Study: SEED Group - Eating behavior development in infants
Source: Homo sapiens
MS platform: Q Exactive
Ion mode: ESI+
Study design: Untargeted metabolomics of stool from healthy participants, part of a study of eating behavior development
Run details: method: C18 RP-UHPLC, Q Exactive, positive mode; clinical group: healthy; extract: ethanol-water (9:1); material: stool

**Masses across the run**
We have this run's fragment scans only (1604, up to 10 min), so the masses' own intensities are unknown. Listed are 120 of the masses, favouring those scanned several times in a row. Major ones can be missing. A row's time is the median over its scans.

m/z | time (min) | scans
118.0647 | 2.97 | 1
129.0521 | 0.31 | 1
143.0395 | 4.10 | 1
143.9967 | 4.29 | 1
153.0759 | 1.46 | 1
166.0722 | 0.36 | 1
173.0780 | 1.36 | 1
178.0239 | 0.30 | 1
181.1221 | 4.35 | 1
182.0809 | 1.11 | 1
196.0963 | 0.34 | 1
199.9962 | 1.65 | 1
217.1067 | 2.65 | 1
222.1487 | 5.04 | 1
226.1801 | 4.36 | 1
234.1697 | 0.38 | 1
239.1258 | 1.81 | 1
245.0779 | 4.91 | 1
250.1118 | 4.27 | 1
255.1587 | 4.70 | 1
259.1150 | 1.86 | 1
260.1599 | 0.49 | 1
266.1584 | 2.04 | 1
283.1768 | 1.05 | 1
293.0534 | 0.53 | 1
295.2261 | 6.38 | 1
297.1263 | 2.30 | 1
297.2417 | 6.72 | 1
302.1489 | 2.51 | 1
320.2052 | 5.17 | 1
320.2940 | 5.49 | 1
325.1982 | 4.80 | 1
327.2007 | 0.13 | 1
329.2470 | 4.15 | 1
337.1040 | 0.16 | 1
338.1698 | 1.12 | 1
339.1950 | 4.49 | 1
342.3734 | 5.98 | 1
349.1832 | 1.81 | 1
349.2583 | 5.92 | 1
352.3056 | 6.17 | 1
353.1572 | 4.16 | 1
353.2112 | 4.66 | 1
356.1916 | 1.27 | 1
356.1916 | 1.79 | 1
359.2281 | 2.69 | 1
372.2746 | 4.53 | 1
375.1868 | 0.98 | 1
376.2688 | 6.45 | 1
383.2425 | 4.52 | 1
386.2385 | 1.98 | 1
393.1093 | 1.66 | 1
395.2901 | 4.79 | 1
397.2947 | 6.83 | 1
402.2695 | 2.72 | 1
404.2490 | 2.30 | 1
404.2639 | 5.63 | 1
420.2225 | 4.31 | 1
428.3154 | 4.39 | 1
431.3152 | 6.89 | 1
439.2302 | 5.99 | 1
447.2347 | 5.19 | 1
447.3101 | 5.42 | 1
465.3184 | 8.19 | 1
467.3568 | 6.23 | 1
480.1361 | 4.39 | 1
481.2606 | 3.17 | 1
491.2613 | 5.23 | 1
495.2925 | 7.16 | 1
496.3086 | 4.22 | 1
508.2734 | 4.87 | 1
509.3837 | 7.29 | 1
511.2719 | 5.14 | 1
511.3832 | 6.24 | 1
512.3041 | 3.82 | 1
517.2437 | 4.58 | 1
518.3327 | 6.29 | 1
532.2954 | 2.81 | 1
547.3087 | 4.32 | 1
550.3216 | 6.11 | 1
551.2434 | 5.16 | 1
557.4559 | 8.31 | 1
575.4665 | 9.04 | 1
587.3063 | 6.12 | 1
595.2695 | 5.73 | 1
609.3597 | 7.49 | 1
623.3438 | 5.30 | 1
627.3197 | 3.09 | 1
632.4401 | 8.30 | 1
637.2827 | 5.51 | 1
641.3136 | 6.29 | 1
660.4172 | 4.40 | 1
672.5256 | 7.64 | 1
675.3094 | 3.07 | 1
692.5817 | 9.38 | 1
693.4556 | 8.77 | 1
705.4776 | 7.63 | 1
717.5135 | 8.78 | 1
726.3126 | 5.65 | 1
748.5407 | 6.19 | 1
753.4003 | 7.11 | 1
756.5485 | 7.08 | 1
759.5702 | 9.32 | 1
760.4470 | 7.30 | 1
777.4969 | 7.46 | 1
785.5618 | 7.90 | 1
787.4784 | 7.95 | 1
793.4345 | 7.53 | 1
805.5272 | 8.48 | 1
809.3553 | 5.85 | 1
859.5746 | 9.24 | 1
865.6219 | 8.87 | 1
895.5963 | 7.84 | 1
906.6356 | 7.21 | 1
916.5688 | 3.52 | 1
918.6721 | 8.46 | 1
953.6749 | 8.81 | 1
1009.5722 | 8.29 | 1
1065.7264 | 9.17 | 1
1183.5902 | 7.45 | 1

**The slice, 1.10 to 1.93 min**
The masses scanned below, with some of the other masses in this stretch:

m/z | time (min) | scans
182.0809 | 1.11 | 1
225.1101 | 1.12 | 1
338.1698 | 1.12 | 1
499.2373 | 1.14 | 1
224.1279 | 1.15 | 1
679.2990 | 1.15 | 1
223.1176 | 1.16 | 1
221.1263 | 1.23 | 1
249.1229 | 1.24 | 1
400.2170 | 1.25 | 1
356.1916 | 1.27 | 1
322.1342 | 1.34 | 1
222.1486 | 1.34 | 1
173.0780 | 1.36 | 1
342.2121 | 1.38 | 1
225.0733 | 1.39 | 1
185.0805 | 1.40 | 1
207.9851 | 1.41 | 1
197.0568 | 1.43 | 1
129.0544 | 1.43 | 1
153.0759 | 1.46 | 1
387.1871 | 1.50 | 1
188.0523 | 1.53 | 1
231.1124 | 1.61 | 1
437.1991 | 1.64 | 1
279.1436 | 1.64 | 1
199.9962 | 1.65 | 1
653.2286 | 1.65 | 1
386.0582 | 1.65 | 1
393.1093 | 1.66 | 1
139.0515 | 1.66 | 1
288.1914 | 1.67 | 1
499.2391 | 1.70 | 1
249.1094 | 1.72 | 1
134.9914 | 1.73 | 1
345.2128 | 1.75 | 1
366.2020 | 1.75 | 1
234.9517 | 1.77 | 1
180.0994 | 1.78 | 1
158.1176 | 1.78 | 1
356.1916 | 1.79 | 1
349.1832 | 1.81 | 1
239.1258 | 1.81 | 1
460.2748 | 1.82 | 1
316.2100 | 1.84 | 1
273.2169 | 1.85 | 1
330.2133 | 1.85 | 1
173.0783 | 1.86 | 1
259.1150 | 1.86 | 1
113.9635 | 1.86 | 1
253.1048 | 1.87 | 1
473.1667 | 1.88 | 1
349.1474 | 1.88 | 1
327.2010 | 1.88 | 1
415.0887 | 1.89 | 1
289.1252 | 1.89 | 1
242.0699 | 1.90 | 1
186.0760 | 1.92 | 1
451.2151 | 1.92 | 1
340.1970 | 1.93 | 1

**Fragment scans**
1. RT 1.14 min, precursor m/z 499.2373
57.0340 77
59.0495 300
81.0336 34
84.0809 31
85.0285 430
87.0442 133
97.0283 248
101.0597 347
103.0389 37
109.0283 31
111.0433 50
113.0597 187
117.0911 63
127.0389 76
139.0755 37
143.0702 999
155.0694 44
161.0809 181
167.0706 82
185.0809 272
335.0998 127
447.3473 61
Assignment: C21H39O13+; most likely C21H38O13 as [M+H]+. No structure assigned. Confidence 0.85.
Peaks:
- 185.0809 C9H13O4+
- 167.0706 C9H11O3+
- 161.0809 C7H13O4+
- 155.0694 C8H11O3+
- 143.0702 C7H11O3+
- 127.0389 C6H7O3+
- 117.0911 C6H13O2+
- 113.0597 C6H9O2+
- 111.0433 C6H7O2+
- 101.0597 C5H9O2+
- 97.0283 C5H5O2+
- 87.0442 C4H7O2+
- 85.0285 C4H5O2+
- 59.0495 C3H7O+
- 57.0340 C3H5O+

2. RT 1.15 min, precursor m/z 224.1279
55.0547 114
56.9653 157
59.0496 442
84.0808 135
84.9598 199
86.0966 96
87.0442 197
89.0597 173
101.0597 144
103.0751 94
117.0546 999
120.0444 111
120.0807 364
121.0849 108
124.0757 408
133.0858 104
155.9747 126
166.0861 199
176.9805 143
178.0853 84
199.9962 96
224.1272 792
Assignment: Best ion formula, uncertain: C12H18NO3+. Confidence 0.78.
Peaks:
- 224.1272 C12H18NO3+ (precursor)
- 178.0853 C10H12NO2+ (C2H6O lost)
- 166.0861 C9H12NO2+ (C3H6O lost)
- 124.0757 C7H10NO+ (C5H8O2 lost)
- 120.0807 C8H10N+ (C4H8O3 lost)
- 120.0444 C7H6NO+ (C5H12O2 lost)
- 117.0546 C5H9O3+ (C7H9N lost)
- 103.0751 C5H11O2+ (C7H7NO lost)
- 101.0597 C5H9O2+ (C7H9NO lost)
- 87.0442 C4H7O2+ (C8H11NO lost)
- 86.0966 C5H12N+ (C7H6O3 lost)
- 84.0808 C5H10N+ (C7H8O3 lost)
- 59.0496 C3H7O+ (C9H11NO2 lost)
- 55.0547 C4H7+ (C8H11NO3 lost)

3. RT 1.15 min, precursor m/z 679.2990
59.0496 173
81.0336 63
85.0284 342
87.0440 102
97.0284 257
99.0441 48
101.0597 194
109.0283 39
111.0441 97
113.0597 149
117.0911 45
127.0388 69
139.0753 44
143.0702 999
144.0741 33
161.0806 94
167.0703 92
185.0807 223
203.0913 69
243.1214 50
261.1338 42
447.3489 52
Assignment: Ranked ion formulas (unconfirmed): C27H51O19+, score 0.27. Fragments with one fitting formula: 143.0702 C7H11O3+, 113.0597 C6H9O2+, 111.0441 C6H7O2+, 101.0597 C5H9O2+, 97.0284 C5H5O2+, 87.0440 C4H7O2+, 85.0284 C4H5O2+, 81.0336 C5H5O+, 59.0496 C3H7O+.

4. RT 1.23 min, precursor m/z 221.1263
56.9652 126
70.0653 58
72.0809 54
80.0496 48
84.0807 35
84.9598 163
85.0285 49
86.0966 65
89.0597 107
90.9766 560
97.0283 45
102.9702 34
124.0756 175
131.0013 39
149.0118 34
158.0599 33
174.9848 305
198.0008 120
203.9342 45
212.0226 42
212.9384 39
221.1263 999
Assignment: Fragments with one fitting formula: 124.0756 C7H10NO+, 89.0597 C4H9O2+, 86.0966 C5H12N+, 85.0285 C4H5O2+, 84.0807 C5H10N+, 80.0496 C5H6N+, 72.0809 C4H10N+, 70.0653 C4H8N+.

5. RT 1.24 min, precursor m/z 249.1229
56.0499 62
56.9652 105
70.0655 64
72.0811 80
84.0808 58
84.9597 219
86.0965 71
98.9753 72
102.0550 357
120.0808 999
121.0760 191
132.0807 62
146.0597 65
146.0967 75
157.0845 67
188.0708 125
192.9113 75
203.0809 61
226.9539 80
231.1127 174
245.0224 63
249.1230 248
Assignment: C13H17N2O3+; most likely C13H16N2O3 as [M+H]+. No structure assigned. Confidence 0.77. Likely class: Carboxylic acids and derivatives.
Peaks:
- 249.1230 C13H17N2O3+ (precursor)
- 231.1127 C13H15N2O2+ (H2O lost)
- 203.0809 C11H11N2O2+ (C2H6O lost)
- 188.0708 C11H10NO2+ (C2H7NO lost)
- 146.0967 C10H12N+ (C3H5NO3 lost)
- 146.0597 C9H8NO+ (C4H9NO2 lost)
- 132.0807 C9H10N+ (C4H7NO3 lost)
- 121.0760 C7H9N2+ (C6H8O3 lost)
- 120.0808 C8H10N+ (C5H7NO3 lost)
- 102.0550 C4H8NO2+ (C9H9NO lost)
- 86.0965 C5H12N+ (C8H5NO3 lost)
- 84.0808 C5H10N+ (C8H7NO3 lost)
- 72.0811 C4H10N+ (C9H7NO3 lost)
- 70.0655 C4H8N+ (C9H9NO3 lost)
- 56.0499 C3H6N+ (C10H11NO3 lost)

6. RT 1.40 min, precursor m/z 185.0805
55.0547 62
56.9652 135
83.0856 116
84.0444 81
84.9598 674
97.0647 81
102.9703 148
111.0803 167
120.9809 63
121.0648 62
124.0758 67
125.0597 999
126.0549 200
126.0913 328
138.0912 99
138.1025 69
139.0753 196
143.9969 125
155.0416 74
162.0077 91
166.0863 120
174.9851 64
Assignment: Ion formula C9H13O4+; adduct and structure open. Some main peaks are unassigned, so the spectrum may be mixed.

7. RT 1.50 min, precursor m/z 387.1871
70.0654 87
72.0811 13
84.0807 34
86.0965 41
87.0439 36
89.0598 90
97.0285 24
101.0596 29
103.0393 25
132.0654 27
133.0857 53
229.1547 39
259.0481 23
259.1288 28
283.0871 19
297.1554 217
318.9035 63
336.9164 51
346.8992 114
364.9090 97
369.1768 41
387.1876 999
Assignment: Mass differences fit H2O to 369.1768. Fragments with one fitting formula: 132.0654 C5H10NO3+, 103.0393 C4H7O3+, 101.0596 C5H9O2+, 97.0285 C5H5O2+, 89.0598 C4H9O2+, 87.0439 C4H7O2+, 86.0965 C5H12N+, 84.0807 C5H10N+, 72.0811 C4H10N+, 70.0654 C4H8N+.

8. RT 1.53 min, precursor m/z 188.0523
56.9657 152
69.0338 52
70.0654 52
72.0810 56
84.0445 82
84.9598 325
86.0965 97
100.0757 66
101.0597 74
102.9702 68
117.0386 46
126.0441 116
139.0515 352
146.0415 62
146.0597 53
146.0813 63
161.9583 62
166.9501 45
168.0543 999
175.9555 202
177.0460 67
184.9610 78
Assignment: Unassigned.

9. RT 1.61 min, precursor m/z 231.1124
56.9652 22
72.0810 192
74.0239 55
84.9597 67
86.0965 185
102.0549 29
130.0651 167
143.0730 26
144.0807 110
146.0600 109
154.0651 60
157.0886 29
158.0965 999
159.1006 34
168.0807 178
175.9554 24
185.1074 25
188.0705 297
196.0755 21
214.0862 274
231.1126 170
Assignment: [M+H]+, C13H14N2O2, CC1NC(C(=O)O)Cc2c1[nH]c1ccccc21, Tetrahydroharman-3-carboxylic acid [level 2] Isomers are not excluded.
Peaks:
- 231.1126 C13H15N2O2+ (precursor)
- 214.0862 C13H12NO2+ (NH3 lost)
- 196.0755 C13H10NO+ (H2O + NH3 lost)
- 188.0705 C11H10NO2+ (C2H5N lost)
- 185.1074 C12H13N2+ (CH2O2 lost)
- 168.0807 C12H10N+ (CH5NO2 lost)
- 158.0965 C11H12N+ (C2H3NO2 lost)
- 154.0651 C11H8N+ (C2H7NO2 lost)
- 146.0600 C9H8NO+ (C4H7NO lost)
- 144.0807 C10H10N+ (C3H5NO2 lost)
- 130.0651 C9H8N+ indolylmethyl (quinolinium)
- 102.0549 C4H8NO2+ (C9H7N lost)
- 74.0239 C2H4NO2+ (C11H11N lost)

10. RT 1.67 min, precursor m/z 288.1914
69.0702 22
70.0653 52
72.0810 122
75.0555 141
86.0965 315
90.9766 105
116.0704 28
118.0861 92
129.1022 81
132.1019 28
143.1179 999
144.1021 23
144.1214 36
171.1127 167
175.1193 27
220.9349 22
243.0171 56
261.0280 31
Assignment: C13H26N3O4+; most likely C13H25N3O4 as [M+H]+. No structure assigned. Confidence 0.98.
Peaks:
- 171.1127 C8H15N2O2+ (C5H11NO2 lost)
- 143.1179 C7H15N2O+ (C6H11NO3 lost)
- 129.1022 C6H13N2O+ (C7H13NO3 lost)
- 118.0861 C5H12NO2+ (C8H14N2O2 lost)
- 86.0965 C5H12N+
- 75.0555 C2H7N2O+
- 72.0810 C4H10N+
- 70.0653 C4H8N+
Structure candidates for C13H25N3O4 [M+H]+, most likely first:
- 0.23 Gly-Ile-Val, CCC(C)C(NC(=O)CN)C(=O)NC(C(=O)O)C(C)C
- 0.07 Gly-Leu-Val, CC(C)CC(NC(=O)CN)C(=O)NC(C(=O)O)C(C)C
- 0.70 something else

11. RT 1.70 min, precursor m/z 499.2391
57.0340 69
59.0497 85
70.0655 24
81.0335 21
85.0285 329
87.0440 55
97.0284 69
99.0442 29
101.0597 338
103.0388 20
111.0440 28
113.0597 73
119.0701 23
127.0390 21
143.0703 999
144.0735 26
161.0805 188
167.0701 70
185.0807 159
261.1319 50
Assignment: Ion formula C21H39O13+; adduct and structure open. Confidence 0.94.
Peaks:
- 261.1319 C12H21O6+
- 185.0807 C9H13O4+
- 167.0701 C9H11O3+
- 161.0805 C7H13O4+
- 143.0703 C7H11O3+
- 113.0597 C6H9O2+
- 101.0597 C5H9O2+
- 97.0284 C5H5O2+
- 87.0440 C4H7O2+
- 85.0285 C4H5O2+
- 59.0497 C3H7O+
- 57.0340 C3H5O+

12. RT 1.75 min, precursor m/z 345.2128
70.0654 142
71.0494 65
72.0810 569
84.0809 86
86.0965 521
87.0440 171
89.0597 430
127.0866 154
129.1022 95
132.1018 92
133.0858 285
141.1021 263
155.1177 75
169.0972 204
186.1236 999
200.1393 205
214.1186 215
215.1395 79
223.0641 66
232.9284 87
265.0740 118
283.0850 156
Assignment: C15H29N4O5+; most likely C15H28N4O5 as [M+H]+. No structure assigned. Confidence 0.94.
Peaks:
- 215.1395 C10H19N2O3+ (C5H10N2O2 lost)
- 214.1186 C9H16N3O3+ (C6H13NO2 lost)
- 200.1393 C9H18N3O2+ (C6H11NO3 lost)
- 186.1236 C8H16N3O2+ (C7H13NO3 lost)
- 169.0972 C8H13N2O2+ (C7H16N2O3 lost)
- 155.1177 C8H15N2O+ (C7H14N2O4 lost)
- 141.1021 C7H13N2O+
- 132.1018 C6H14NO2+
- 129.1022 C6H13N2O+
- 127.0866 C6H11N2O+
- 89.0597 C4H9O2+
- 87.0440 C4H7O2+
- 86.0965 C5H12N+
- 84.0809 C5H10N+
- 72.0810 C4H10N+
- 71.0494 C4H7O+
- 70.0654 C4H8N+

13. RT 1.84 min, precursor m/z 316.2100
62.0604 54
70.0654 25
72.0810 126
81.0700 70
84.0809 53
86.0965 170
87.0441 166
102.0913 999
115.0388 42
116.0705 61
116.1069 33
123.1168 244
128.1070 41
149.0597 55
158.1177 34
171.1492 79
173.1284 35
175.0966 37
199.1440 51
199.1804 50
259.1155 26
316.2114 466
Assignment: C16H30NO5+; most likely C16H29NO5 as [M+H]+. No structure assigned. Confidence 0.93.
Peaks:
- 316.2114 C16H30NO5+ (precursor)
- 149.0597 C9H9O2+
- 128.1070 C7H14NO+ (C9H16O4 lost)
- 123.1168 C9H15+ (C7H15NO5 lost)
- 116.0705 C5H10NO2+
- 115.0388 C5H7O3+
- 102.0913 C5H12NO+
- 87.0441 C4H7O2+
- 86.0965 C5H12N+
- 84.0809 C5H10N+
- 81.0700 C6H9+
- 72.0810 C4H10N+
- 62.0604 C2H8NO+
Structure candidates for C16H29NO5 [M+H]+, most likely first:
- 0.10 COC(=O)CCC(=O)OCCN1C(C)(C)CC(O)CC1(C)C
- 0.04 CC1(C)CC(OC(=O)CCCC(=O)O)CC(C)(C)N1CCO (in silico)
- 0.04 COC(=O)CCC(=O)OC1CC(C)(C)N(CCO)C(C)(C)C1 (in silico)
- 0.82 something else

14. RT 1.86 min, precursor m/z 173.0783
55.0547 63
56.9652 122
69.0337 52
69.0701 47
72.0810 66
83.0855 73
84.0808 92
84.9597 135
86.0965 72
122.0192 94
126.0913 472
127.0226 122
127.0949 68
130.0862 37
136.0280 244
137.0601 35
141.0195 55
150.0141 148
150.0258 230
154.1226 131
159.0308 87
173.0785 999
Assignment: Unknown.

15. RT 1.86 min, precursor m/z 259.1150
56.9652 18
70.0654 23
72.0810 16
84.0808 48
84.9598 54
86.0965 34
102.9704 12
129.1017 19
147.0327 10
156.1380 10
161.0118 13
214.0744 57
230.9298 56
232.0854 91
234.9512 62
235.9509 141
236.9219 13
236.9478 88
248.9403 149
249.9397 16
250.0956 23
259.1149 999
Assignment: Fragments with one fitting formula: 86.0965 C5H12N+, 84.0808 C5H10N+, 72.0810 C4H10N+, 70.0654 C4H8N+.

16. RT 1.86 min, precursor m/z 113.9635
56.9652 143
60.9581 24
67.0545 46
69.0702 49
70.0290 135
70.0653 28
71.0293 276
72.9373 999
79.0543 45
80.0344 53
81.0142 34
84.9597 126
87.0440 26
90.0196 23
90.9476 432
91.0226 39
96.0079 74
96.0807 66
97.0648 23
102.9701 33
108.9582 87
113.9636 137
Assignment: Probably not a sample metabolite as such: iron adduct ion, FeC2H4NO+. Confidence 0.97.

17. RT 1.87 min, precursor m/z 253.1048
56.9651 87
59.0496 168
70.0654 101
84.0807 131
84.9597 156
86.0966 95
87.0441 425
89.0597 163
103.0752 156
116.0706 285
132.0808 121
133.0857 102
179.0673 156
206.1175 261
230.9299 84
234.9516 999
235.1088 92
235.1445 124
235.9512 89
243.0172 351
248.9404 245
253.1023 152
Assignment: Fragments with one fitting formula: 132.0808 C9H10N+, 116.0706 C5H10NO2+, 89.0597 C4H9O2+, 87.0441 C4H7O2+, 86.0966 C5H12N+, 84.0807 C5H10N+, 70.0654 C4H8N+, 59.0496 C3H7O+.

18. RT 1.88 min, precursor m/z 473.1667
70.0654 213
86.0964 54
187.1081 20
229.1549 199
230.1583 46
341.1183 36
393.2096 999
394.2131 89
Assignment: Ranked ion formulas (unconfirmed): C23H29N4O3S2+, score 0.12. Mass differences fit SO3 to 393.2096. Fragments with one fitting formula: 86.0964 C5H12N+, 70.0654 C4H8N+.

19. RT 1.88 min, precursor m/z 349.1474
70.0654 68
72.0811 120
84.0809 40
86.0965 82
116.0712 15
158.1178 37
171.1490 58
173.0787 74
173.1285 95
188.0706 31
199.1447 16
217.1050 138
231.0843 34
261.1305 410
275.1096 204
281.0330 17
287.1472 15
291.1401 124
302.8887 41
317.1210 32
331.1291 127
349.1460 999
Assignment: Mass differences fit C5H8O4 to 217.1050. Fragments with one fitting formula: 173.1285 C8H17N2O2+, 158.1178 C8H16NO2+, 86.0965 C5H12N+, 84.0809 C5H10N+, 72.0811 C4H10N+, 70.0654 C4H8N+.

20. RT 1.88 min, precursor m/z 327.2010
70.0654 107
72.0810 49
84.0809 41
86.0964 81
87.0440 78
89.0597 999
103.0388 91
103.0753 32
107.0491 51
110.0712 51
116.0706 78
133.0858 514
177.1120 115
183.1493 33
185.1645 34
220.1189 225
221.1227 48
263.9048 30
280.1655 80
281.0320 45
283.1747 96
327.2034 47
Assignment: Fragments with one fitting formula: 116.0706 C5H10NO2+, 110.0712 C5H8N3+, 107.0491 C7H7O+, 103.0388 C4H7O3+, 89.0597 C4H9O2+, 87.0440 C4H7O2+, 86.0964 C5H12N+, 70.0654 C4H8N+.

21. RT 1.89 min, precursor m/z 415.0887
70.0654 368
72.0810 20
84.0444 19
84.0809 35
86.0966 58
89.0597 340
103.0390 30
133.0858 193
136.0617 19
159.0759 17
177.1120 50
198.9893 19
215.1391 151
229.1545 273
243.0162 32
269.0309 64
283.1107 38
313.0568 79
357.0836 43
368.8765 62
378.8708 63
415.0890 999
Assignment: Ranked ion formulas (unconfirmed): C14H21N2NaO9P+, score 0.15. Mass differences fit C6H10O4 to 269.0309. Fragments with one fitting formula: 136.0617 C5H6N5+, 103.0390 C4H7O3+, 89.0597 C4H9O2+, 86.0966 C5H12N+, 84.0809 C5H10N+, 84.0444 C4H6NO+, 72.0810 C4H10N+, 70.0654 C4H8N+.

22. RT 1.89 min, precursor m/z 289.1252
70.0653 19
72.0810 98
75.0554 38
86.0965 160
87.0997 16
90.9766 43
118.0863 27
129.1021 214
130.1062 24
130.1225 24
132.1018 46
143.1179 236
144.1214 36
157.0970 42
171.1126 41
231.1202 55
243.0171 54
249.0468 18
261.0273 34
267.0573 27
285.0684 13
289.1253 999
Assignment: Fragments with one fitting formula: 157.0970 C7H13N2O2+, 143.1179 C7H15N2O+, 132.1018 C6H14NO2+, 129.1021 C6H13N2O+, 118.0863 C5H12NO2+, 86.0965 C5H12N+, 75.0554 C2H7N2O+, 72.0810 C4H10N+, 70.0653 C4H8N+.

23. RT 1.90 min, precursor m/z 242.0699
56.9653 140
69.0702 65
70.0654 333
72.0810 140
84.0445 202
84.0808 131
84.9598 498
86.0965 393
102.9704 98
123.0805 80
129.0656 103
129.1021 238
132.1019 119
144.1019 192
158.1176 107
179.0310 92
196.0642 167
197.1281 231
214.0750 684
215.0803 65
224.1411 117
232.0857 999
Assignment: Mass differences fit CO to 214.0750, CH2O2 to 196.0642. Fragments with one fitting formula: 144.1019 C7H14NO2+, 132.1019 C6H14NO2+, 129.0656 C5H9N2O2+, 123.0805 C8H11O+, 86.0965 C5H12N+, 84.0808 C5H10N+, 84.0445 C4H6NO+, 72.0810 C4H10N+, 70.0654 C4H8N+, 69.0702 C5H9+.

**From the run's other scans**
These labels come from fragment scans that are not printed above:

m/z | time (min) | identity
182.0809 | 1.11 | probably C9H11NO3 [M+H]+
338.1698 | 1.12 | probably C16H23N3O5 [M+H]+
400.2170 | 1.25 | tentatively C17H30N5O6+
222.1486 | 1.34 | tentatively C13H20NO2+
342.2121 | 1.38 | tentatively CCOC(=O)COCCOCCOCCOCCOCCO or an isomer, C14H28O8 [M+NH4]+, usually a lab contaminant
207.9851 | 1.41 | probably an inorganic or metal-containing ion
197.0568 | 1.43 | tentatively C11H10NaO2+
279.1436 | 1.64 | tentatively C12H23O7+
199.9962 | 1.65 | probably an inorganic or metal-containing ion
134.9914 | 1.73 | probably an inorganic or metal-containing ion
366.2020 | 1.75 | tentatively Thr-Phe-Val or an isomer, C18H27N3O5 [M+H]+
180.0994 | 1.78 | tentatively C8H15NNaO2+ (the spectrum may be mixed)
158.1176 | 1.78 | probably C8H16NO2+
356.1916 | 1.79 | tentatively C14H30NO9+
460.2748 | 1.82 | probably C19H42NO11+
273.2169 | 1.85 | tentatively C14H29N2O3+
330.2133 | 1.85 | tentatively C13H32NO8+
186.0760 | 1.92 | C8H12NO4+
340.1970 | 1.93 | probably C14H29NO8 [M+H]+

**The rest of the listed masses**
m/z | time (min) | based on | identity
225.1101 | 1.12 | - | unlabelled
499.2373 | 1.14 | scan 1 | probably C21H38O13 [M+H]+
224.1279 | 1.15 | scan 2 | tentatively C12H18NO3+
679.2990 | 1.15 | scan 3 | unlabelled
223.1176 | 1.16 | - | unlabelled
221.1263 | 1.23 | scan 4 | unlabelled
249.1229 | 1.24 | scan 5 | probably C13H16N2O3 [M+H]+
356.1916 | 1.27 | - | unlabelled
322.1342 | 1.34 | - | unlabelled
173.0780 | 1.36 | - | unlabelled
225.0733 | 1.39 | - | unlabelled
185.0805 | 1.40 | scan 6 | probably C9H13O4+ (the spectrum may be mixed)
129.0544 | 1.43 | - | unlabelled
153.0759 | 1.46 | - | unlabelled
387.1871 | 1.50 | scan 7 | unlabelled
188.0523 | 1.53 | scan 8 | unlabelled
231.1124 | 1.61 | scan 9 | putatively Tetrahydroharman-3-carboxylic acid, C13H14N2O2 [M+H]+
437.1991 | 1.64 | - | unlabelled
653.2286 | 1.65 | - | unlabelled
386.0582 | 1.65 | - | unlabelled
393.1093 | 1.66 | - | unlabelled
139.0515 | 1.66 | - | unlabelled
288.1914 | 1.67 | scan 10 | probably C13H25N3O4 [M+H]+
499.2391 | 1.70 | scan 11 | C21H39O13+
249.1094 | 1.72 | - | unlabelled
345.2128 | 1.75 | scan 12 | probably C15H28N4O5 [M+H]+
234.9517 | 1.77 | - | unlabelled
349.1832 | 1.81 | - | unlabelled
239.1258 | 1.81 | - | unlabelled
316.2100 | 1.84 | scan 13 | probably C16H29NO5 [M+H]+
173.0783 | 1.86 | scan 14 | unlabelled
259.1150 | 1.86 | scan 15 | unlabelled
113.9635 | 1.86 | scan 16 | probably an iron adduct ion
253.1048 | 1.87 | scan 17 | unlabelled
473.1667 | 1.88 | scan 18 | unlabelled
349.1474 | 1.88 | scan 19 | unlabelled
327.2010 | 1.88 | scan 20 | unlabelled
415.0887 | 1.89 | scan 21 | unlabelled
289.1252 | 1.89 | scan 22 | unlabelled
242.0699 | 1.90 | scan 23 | unlabelled
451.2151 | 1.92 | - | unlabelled